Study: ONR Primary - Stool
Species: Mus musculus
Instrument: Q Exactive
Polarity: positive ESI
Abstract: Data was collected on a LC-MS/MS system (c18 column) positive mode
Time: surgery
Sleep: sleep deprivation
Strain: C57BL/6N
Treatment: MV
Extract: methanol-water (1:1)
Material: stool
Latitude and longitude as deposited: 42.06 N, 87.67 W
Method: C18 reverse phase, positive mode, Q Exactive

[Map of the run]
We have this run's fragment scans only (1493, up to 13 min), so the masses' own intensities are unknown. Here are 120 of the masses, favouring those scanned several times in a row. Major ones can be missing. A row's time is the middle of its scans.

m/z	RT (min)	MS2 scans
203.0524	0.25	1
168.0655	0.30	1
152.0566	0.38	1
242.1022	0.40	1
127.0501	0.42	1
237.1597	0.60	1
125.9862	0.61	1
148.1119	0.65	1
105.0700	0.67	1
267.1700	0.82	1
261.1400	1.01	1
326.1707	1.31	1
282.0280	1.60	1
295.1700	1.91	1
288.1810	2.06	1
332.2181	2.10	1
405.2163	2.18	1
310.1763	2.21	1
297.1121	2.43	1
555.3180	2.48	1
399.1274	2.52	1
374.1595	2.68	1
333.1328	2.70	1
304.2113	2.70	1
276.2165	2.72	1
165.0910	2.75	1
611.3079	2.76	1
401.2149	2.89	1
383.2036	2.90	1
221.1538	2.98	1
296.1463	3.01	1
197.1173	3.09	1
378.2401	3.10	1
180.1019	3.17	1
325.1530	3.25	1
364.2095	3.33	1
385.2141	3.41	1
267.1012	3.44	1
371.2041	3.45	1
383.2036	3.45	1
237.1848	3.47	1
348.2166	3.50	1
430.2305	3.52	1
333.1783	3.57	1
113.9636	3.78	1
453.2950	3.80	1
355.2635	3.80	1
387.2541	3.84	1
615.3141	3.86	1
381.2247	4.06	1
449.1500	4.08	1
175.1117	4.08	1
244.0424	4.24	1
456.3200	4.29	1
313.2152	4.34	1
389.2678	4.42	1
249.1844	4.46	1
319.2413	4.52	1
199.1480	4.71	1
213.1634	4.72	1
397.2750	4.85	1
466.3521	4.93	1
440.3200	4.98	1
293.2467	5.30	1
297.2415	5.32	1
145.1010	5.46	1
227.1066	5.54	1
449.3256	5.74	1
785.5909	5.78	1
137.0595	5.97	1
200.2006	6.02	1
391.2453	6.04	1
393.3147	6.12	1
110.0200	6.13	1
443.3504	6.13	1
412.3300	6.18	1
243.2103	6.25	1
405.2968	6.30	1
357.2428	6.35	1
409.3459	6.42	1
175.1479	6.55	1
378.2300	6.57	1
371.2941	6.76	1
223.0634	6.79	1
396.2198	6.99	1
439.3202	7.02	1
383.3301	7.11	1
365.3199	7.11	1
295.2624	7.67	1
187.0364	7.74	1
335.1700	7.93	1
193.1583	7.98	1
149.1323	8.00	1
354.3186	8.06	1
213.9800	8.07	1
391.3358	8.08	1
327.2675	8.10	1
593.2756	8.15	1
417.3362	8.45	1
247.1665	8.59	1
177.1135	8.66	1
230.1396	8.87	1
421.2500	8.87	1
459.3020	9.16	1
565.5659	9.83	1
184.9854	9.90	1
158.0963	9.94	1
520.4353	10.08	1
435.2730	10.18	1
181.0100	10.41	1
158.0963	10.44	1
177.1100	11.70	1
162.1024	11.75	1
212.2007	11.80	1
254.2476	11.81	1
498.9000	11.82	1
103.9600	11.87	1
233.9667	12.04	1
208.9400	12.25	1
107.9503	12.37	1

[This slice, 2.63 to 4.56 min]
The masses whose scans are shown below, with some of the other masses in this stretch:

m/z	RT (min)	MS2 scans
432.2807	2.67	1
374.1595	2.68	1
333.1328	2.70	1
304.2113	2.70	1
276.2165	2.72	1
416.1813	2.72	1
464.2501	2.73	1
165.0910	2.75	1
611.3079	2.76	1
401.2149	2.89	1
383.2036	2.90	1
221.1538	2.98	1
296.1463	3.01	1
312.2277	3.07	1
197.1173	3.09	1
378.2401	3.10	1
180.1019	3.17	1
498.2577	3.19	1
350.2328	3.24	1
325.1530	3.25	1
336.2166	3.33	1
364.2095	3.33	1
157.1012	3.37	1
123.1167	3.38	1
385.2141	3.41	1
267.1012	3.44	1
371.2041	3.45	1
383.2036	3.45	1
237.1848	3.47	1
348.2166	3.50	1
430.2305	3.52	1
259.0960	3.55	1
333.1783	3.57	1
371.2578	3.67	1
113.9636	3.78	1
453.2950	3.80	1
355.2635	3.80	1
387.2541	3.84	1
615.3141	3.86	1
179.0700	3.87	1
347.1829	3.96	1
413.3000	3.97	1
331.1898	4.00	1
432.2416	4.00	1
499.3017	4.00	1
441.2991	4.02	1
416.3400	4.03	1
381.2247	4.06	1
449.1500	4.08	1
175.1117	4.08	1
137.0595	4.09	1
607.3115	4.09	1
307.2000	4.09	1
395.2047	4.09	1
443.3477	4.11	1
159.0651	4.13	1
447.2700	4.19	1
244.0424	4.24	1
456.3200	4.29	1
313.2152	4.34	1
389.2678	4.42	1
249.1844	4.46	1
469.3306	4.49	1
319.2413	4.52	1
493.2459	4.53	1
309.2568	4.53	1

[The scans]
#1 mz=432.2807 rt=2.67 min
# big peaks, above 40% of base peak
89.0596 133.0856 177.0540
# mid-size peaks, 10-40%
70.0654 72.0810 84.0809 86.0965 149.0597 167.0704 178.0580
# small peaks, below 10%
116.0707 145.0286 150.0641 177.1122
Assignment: The ion is C18H42NO10+. Estimated probability 0.92. Likely class: Organooxygen compounds.
Annotated peaks:
- m/z 177.1122 C8H17O4+
- m/z 177.0540 C10H9O3+
- m/z 167.0704 C9H11O3+
- m/z 149.0597 C9H9O2+
- m/z 145.0286 C9H5O2+
- m/z 133.0856 C6H13O3+
- m/z 89.0596 C4H9O2+

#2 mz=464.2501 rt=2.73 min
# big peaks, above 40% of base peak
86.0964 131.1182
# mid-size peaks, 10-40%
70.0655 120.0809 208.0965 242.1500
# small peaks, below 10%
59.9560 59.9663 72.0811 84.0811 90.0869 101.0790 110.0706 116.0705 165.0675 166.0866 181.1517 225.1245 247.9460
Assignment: The ion is C22H34N5O6+. Estimated probability 0.99. Likely class: Polypeptides.
Annotated peaks:
- m/z 242.1500 C11H20N3O3+
- m/z 208.0965 C11H14NO3+
- m/z 166.0866 C9H12NO2+
- m/z 131.1182 C6H15N2O+
- m/z 120.0809 C8H10N+
- m/z 116.0705 C5H10NO2+
- m/z 110.0706 C5H8N3+
- m/z 86.0964 C5H12N+
- m/z 84.0811 C5H10N+
- m/z 72.0811 C4H10N+
- m/z 70.0655 C4H8N+

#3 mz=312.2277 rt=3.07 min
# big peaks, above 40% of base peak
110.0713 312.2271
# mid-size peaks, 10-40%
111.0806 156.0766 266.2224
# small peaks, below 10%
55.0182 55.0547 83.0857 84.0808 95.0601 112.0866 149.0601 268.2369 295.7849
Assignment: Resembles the [M+H]+ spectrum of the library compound (CCCCCC(CC)NC(Cc1cnc[nH]1)C(=O)O, m/z 268.2020); the precursor differs by +C2H4O. 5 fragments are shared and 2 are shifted. That gives C16H29N3O3 ([M+H]+). The link is tentative.
Annotated peaks:
- m/z 312.2271 C16H30N3O3+ (precursor)
- m/z 266.2224 C15H28N3O+ (loss of CH2O2)
- m/z 156.0766 C6H10N3O2+ (loss of C10H20O)
- m/z 112.0866 C5H10N3+
- m/z 110.0713 C5H8N3+
- m/z 95.0601 C5H7N2+

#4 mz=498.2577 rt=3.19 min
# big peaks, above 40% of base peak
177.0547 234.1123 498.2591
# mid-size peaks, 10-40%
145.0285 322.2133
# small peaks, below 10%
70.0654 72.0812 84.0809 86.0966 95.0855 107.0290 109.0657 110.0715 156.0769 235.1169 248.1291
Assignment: C27H36N3O6+; most likely C27H35N3O6 as [M+H]+. No structure assigned. Estimated probability 0.97. Likely class: Cinnamic acids and derivatives.
Annotated peaks:
- m/z 498.2591 C27H36N3O6+ (precursor)
- m/z 234.1123 C13H16NO3+
- m/z 177.0547 C10H9O3+
- m/z 156.0769 C6H10N3O2+
- m/z 145.0285 C9H5O2+
- m/z 110.0715 C5H8N3+
- m/z 95.0855 C7H11+
- m/z 86.0966 C5H12N+
- m/z 84.0809 C5H10N+
- m/z 72.0812 C4H10N+
- m/z 70.0654 C4H8N+
Candidates for C27H35N3O6 [M+H]+, with the chance of each:
- COc1cc(C=CC(=O)NCCCN(CCCCN)C(=O)C=Cc2ccc(O)c(OC)c2)ccc1O 0.29
- Di-feruloyl-spermidine, COc1cc(C=CC(=O)NCCCCNCCCNC(=O)C=Cc2ccc(O)c(OC)c2)ccc1O 0.17
- COc1cc(C=CC(=O)NCCCCN(CCCN)C(=O)C=Cc2ccc(O)c(OC)c2)ccc1O 0.05
- other 0.49

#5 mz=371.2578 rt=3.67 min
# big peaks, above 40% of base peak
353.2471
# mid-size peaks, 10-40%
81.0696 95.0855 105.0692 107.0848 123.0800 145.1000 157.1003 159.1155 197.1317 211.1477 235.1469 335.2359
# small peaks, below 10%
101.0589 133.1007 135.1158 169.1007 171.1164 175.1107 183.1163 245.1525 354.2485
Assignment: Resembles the [M+H-2H2O]+ spectrum of cholic acid (CC(CCC(=O)O)C1CCC2C3C(O)CC4CC(O)CCC4(C)C3CC(O)C12C, m/z 373.2737); the precursor differs by -H2. 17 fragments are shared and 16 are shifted. Ion formula C24H35O3+. The scaffold is a hypothesis.
Annotated peaks:
- m/z 353.2471 C24H33O2+ (loss of H2O)
- m/z 335.2359 C24H31O+ (loss of 2 H2O)
- m/z 245.1525 C16H21O2+ (loss of C8H14O)
- m/z 211.1477 C16H19+ (loss of C8H16O3)
- m/z 197.1317 C15H17+ (loss of C9H18O3)
- m/z 183.1163 C14H15+ (loss of C10H20O3)
- m/z 171.1164 C13H15+
- m/z 169.1007 C13H13+
- m/z 157.1003 C12H13+
- m/z 135.1158 C10H15+
- m/z 133.1007 C10H13+
- m/z 107.0848 C8H11+
- m/z 105.0692 C8H9+
- m/z 101.0589 C5H9O2+
- m/z 95.0855 C7H11+
- m/z 81.0696 C6H9+

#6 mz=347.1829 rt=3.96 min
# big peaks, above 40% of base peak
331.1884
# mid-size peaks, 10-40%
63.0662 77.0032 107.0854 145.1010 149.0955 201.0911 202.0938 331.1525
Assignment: Best ion formula, uncertain: C18H28NaO5+.

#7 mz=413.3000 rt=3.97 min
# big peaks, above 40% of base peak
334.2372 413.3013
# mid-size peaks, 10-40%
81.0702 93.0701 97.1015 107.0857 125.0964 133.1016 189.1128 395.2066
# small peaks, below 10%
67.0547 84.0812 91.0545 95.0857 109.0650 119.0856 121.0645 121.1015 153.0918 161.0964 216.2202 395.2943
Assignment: Best ion formula, uncertain: C22H41N2O5+. A better scan would help confirm this. Estimated probability 0.79.
Annotated peaks:
- m/z 413.3013 C22H41N2O5+ (precursor)
- m/z 334.2372 C20H32NO3+
- m/z 189.1128 C9H17O4+
- m/z 161.0964 C11H13O+
- m/z 153.0918 C9H13O2+
- m/z 133.1016 C10H13+
- m/z 125.0964 C8H13O+
- m/z 121.1015 C9H13+
- m/z 121.0645 C8H9O+
- m/z 119.0856 C9H11+
- m/z 109.0650 C7H9O+
- m/z 107.0857 C8H11+
- m/z 97.1015 C7H13+
- m/z 95.0857 C7H11+
- m/z 93.0701 C7H9+
- m/z 91.0545 C7H7+
- m/z 84.0812 C5H10N+
- m/z 81.0702 C6H9+
- m/z 67.0547 C5H7+

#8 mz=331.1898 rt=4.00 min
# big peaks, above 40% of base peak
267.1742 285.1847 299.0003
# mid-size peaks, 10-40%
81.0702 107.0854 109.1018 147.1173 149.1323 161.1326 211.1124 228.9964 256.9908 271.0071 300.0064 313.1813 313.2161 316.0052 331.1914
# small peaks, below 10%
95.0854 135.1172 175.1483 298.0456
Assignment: The ion is C20H27O4+. Estimated probability 0.99.
Annotated peaks:
- m/z 331.1914 C20H27O4+ (precursor)
- m/z 285.1847 C19H25O2+ (loss of CH2O2)
- m/z 267.1742 C19H23O+ (loss of CH2O2 + H2O)
- m/z 211.1124 C15H15O+ (loss of C5H12O3)
- m/z 175.1483 C13H19+ (loss of C7H8O4)
- m/z 161.1326 C12H17+ (loss of C8H10O4)
- m/z 149.1323 C11H17+ (loss of C9H10O4)
- m/z 147.1173 C11H15+ (loss of C9H12O4)
- m/z 135.1172 C10H15+ (loss of C10H12O4)
- m/z 109.1018 C8H13+
- m/z 107.0854 C8H11+
- m/z 95.0854 C7H11+
- m/z 81.0702 C6H9+

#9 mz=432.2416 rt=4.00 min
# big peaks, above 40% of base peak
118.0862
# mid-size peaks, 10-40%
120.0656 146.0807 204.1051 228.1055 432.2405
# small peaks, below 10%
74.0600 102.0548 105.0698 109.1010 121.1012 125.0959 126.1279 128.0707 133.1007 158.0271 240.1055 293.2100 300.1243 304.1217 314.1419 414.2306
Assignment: Formula candidates: C21H38NO6S+, score 0.68. If right, neutral C21H37NO6S, [M+H]+. Under C21H38NO6S+: peaks explained: 414.2306 C21H36NO5S+, 304.1217 C13H22NO5S+, 293.2100 C18H29O3+, 240.1055 C12H18NO2S+, 228.1055 C11H18NO2S+, 204.1051 C9H18NO2S+, 158.0271 C6H8NO2S+, 146.0807 C6H12NO3+, 128.0707 C6H10NO2+, 126.1279 C8H16N+, 125.0959 C8H13O+, 121.1012 C9H13+, 120.0656 C4H10NO3+, 118.0862 C5H12NO2+, 109.1010 C8H13+, 102.0548 C4H8NO2+.

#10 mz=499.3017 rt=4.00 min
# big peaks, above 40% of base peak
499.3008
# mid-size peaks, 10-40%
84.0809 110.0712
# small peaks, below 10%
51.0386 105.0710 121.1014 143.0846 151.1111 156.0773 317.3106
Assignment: Fragments with one fitting formula: 121.1014 C9H13+, 110.0712 C5H8N3+, 84.0809 C5H10N+. Often a marker: 110.0712 (histidine immonium), 84.0809 (lysine or pipecolate immonium); isomers are possible.

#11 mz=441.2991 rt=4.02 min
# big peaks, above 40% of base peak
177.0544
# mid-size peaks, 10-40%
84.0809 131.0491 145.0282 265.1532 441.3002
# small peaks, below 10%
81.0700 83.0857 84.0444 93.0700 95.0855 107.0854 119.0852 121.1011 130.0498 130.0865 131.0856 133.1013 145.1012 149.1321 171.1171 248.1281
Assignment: Fragments with one fitting formula: 133.1013 C10H13+, 130.0865 C6H12NO2+, 121.1011 C9H13+, 95.0855 C7H11+, 93.0700 C7H9+, 84.0809 C5H10N+.

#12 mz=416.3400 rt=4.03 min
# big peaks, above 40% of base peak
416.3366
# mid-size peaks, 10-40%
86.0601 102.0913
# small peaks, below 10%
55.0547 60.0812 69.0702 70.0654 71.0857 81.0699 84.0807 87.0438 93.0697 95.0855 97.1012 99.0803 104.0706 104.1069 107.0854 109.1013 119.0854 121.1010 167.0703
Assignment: Fragments with one fitting formula: 121.1010 C9H13+, 119.0854 C9H11+, 109.1013 C8H13+, 107.0854 C8H11+, 104.1069 C5H14NO+, 104.0706 C4H10NO2+, 102.0913 C5H12NO+, 99.0803 C6H11O+, 97.1012 C7H13+, 95.0855 C7H11+, 93.0697 C7H9+, 87.0438 C4H7O2+, 86.0601 C4H8NO+, 84.0807 C5H10N+, 81.0699 C6H9+, 71.0857 C5H11+, 70.0654 C4H8N+, 69.0702 C5H9+, 60.0812 C3H10N+, 55.0547 C4H7+. Often a marker: 104.1069 (choline); isomers are possible.

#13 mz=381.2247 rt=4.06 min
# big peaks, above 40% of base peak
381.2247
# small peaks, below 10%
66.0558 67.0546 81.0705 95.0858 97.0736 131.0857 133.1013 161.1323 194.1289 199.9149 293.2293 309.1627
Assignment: Best ion formula, uncertain: C19H34NaO6+. This ion alone may not settle the call. Estimated probability 0.73.
Annotated peaks:
- m/z 381.2247 C19H34NaO6+ (precursor)
- m/z 161.1323 C12H17+
- m/z 133.1013 C10H13+
- m/z 131.0857 C10H11+
- m/z 95.0858 C7H11+
- m/z 81.0705 C6H9+
- m/z 67.0546 C5H7+

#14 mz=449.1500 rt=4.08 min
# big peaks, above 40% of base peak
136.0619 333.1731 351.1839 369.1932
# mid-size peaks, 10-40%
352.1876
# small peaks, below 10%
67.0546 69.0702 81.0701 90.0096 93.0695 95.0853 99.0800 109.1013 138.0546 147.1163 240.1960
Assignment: Neutral losses: SO3 to 369.1932. Fragments with one fitting formula: 147.1163 C11H15+, 138.0546 C7H8NO2+, 136.0619 C5H6N5+, 109.1013 C8H13+, 95.0853 C7H11+, 93.0695 C7H9+, 81.0701 C6H9+, 69.0702 C5H9+, 67.0546 C5H7+. Often a marker: 136.0619 (protonated adenine); isomers are possible.

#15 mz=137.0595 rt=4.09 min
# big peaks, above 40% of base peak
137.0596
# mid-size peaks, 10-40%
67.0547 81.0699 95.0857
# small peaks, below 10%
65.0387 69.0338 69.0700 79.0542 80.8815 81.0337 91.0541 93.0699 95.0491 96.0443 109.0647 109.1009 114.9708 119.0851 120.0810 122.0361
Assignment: C8H9O2+; most likely C8H8O2 as [M+H]+. No structure assigned. Estimated probability 0.80.
Annotated peaks:
- m/z 137.0596 C8H9O2+ (precursor)
- m/z 122.0361 C7H6O2+•
- m/z 109.0647 C7H9O+ (loss of CO)
- m/z 95.0491 C6H7O+ (loss of C2H2O)
- m/z 93.0699 C7H9+ (loss of CO2)
- m/z 91.0541 C7H7+ (loss of CH2O2)
- m/z 81.0699 C6H9+ (loss of C2O2)
- m/z 81.0337 C5H5O+ (loss of C3H4O)
- m/z 79.0542 C6H7+ (loss of C2H2O2)
- m/z 69.0338 C4H5O+ (loss of C4H4O)
- m/z 67.0547 C5H7+ (loss of C3H2O2)
- m/z 65.0387 C5H5+ (loss of C3H4O2)
Candidates for C8H8O2 [M+H]+, with the chance of each:
- Phenylacetic acid, O=C(O)Cc1ccccc1 0.10
- 4-Hydroxyphenylacetaldehyde, O=CCc1ccc(O)cc1 0.04
- other 0.86

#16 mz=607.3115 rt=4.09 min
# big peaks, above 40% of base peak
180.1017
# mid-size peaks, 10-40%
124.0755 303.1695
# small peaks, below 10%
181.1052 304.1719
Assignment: Best ion formula, uncertain: C33H43N4O7+. Estimated probability 0.89. Likely class: Tetrapyrroles and derivatives.
Annotated peaks:
- m/z 303.1695 C17H23N2O3+
- m/z 180.1017 C10H14NO2+
- m/z 124.0755 C7H10NO+

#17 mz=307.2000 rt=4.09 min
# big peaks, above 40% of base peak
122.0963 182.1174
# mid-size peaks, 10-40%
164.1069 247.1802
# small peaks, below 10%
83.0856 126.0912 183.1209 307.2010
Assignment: Best ion formula, uncertain: C17H27N2O3+. Estimated probability 0.51.
Annotated peaks:
- m/z 307.2010 C17H27N2O3+ (precursor)
- m/z 247.1802 C15H23N2O+ (loss of C2H4O2)
- m/z 182.1174 C10H16NO2+ (loss of C7H11NO)
- m/z 164.1069 C10H14NO+ (loss of C7H13NO2)
- m/z 126.0912 C7H12NO+ (loss of C10H15NO2)
- m/z 122.0963 C8H12N+ (loss of C9H15NO3)
- m/z 83.0856 C6H11+

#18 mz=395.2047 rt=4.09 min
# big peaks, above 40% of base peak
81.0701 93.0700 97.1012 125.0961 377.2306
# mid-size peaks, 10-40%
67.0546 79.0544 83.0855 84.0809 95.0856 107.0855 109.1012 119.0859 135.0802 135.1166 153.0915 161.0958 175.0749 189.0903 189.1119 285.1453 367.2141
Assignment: Fragments with one fitting formula: 153.0915 C9H13O2+, 135.1166 C10H15+, 135.0802 C9H11O+, 125.0961 C8H13O+, 119.0859 C9H11+, 109.1012 C8H13+, 107.0855 C8H11+, 97.1012 C7H13+, 95.0856 C7H11+, 93.0700 C7H9+, 84.0809 C5H10N+, 83.0855 C6H11+, 81.0701 C6H9+, 79.0544 C6H7+, 67.0546 C5H7+. Often a marker: 84.0809 (lysine or pipecolate immonium); isomers are possible.

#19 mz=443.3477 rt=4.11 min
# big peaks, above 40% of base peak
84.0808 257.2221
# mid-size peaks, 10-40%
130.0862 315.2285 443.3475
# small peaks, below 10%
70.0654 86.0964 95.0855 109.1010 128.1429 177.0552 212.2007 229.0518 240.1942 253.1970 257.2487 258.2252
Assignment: C24H47N2O5+; most likely C24H46N2O5 as [M+H]+. No structure assigned. A better scan would help confirm this. Estimated probability 0.72.
Annotated peaks:
- m/z 443.3475 C24H47N2O5+ (precursor)
- m/z 315.2285 C16H31N2O4+ (loss of C8H16O)
- m/z 257.2221 C14H29N2O2+ (loss of C10H18O3)
- m/z 212.2007 C13H26NO+
- m/z 130.0862 C6H12NO2+
- m/z 109.1010 C8H13+
- m/z 95.0855 C7H11+
- m/z 84.0808 C5H10N+
- m/z 70.0654 C4H8N+

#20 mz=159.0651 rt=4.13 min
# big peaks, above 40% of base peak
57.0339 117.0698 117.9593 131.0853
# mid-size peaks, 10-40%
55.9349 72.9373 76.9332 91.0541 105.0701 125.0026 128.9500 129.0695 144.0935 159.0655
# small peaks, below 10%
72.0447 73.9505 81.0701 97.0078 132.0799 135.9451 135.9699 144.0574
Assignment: Best ion formula, uncertain: C7H11O4+. A better scan would help confirm this.

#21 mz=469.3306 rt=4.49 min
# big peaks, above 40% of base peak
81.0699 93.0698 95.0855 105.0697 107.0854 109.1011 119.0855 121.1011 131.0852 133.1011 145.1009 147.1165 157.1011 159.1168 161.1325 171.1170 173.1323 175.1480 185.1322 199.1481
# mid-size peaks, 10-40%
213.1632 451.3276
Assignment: [M+H]+ of C30H44O4; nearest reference C1CC2(C)C(CCC3(C)C2C(=O)CC2=C4CC(C)(C(=O)O)CCC4(C)CCC23C)C(C)(C)C1=O, or a close isomer.
Annotated peaks:
- m/z 199.1481 C15H19+
- m/z 175.1480 C13H19+
- m/z 173.1323 C13H17+
- m/z 171.1170 C13H15+
- m/z 161.1325 C12H17+
- m/z 159.1168 C12H15+
- m/z 157.1011 C12H13+
- m/z 147.1165 C11H15+
- m/z 145.1009 C11H13+
- m/z 133.1011 C10H13+
- m/z 131.0852 C10H11+
- m/z 121.1011 C9H13+
- m/z 119.0855 C9H11+
- m/z 109.1011 C8H13+
- m/z 107.0854 C8H11+
- m/z 105.0697 C8H9+
- m/z 95.0855 C7H11+
- m/z 93.0698 C7H9+
- m/z 81.0699 C6H9+

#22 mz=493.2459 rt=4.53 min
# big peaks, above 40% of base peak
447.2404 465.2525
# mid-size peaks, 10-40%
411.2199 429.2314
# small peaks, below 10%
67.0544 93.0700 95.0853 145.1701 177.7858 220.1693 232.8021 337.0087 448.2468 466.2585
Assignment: Neutral losses: CO to 465.2525, CH2O2 to 447.2404, CH2O2 + H2O to 429.2314. Fragments with one fitting formula: 145.1701 C8H21N2+, 95.0853 C7H11+, 93.0700 C7H9+. Formula candidates: C26H38ClN2O5+, score 0.22.

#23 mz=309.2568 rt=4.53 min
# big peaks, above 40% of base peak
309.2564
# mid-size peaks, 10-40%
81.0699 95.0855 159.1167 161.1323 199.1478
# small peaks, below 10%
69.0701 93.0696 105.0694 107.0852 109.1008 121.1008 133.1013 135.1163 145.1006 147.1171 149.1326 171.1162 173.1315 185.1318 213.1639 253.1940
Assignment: Neutral losses: C4H8 to 253.1940. Fragments with one fitting formula: 171.1162 C13H15+, 161.1323 C12H17+, 159.1167 C12H15+, 149.1326 C11H17+, 147.1171 C11H15+, 145.1006 C11H13+, 135.1163 C10H15+, 133.1013 C10H13+, 121.1008 C9H13+, 109.1008 C8H13+, 107.0852 C8H11+, 105.0694 C8H9+, 95.0855 C7H11+, 93.0696 C7H9+, 81.0699 C6H9+, 69.0701 C5H9+.

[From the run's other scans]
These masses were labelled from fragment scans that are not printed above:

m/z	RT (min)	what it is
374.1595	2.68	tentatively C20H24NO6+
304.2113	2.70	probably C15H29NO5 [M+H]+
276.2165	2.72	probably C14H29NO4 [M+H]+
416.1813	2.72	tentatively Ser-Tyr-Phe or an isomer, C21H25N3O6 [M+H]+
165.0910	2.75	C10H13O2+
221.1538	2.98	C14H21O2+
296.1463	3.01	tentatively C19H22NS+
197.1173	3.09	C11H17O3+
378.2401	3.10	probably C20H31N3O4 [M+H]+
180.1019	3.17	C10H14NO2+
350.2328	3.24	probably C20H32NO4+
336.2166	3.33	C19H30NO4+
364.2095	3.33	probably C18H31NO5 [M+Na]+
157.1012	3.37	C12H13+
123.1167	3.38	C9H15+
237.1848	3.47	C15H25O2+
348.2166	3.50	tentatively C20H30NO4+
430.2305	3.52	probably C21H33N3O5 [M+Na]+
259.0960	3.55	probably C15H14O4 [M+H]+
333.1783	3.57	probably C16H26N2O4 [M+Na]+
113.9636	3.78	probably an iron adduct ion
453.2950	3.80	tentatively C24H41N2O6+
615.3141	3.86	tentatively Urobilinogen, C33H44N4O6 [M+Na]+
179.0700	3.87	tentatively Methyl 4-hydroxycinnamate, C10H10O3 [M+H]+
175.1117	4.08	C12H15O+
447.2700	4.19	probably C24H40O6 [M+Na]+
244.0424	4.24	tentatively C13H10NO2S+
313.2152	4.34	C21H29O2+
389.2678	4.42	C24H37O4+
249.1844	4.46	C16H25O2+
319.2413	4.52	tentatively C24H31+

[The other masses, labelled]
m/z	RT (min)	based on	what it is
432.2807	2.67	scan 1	C18H42NO10+
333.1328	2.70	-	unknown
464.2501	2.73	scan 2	C22H34N5O6+
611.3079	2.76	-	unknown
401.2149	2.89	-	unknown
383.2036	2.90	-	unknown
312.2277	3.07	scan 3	probably C16H29N3O3 [M+H]+
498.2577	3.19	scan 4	probably C27H35N3O6 [M+H]+
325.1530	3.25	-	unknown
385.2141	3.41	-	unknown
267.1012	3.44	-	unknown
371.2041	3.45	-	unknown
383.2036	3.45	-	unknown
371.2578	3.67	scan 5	C24H35O3+
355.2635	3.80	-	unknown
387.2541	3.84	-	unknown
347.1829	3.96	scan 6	tentatively C18H28NaO5+
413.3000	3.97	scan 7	tentatively C22H41N2O5+
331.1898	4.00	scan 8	C20H27O4+
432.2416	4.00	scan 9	unknown
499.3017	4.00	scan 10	unknown
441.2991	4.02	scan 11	unknown
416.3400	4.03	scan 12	unknown
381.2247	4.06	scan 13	tentatively C19H34NaO6+
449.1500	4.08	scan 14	unknown
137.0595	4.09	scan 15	probably C8H8O2 [M+H]+
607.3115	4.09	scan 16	tentatively C33H43N4O7+
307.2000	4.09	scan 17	tentatively C17H27N2O3+
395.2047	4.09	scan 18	unknown
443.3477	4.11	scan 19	probably C24H46N2O5 [M+H]+
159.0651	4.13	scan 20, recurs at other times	tentatively C7H11O4+ (perhaps background, or a peak's tail)
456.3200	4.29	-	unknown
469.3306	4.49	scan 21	tentatively CC1(C(=O)O)CCC2(C)CCC3(C)C(=C2C1)CC(=O)C1C2(C)CCC(=O)C(C)(C)C2CCC13C or an isomer, C30H44O4 [M+H]+
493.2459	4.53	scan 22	unknown
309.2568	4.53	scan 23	unknown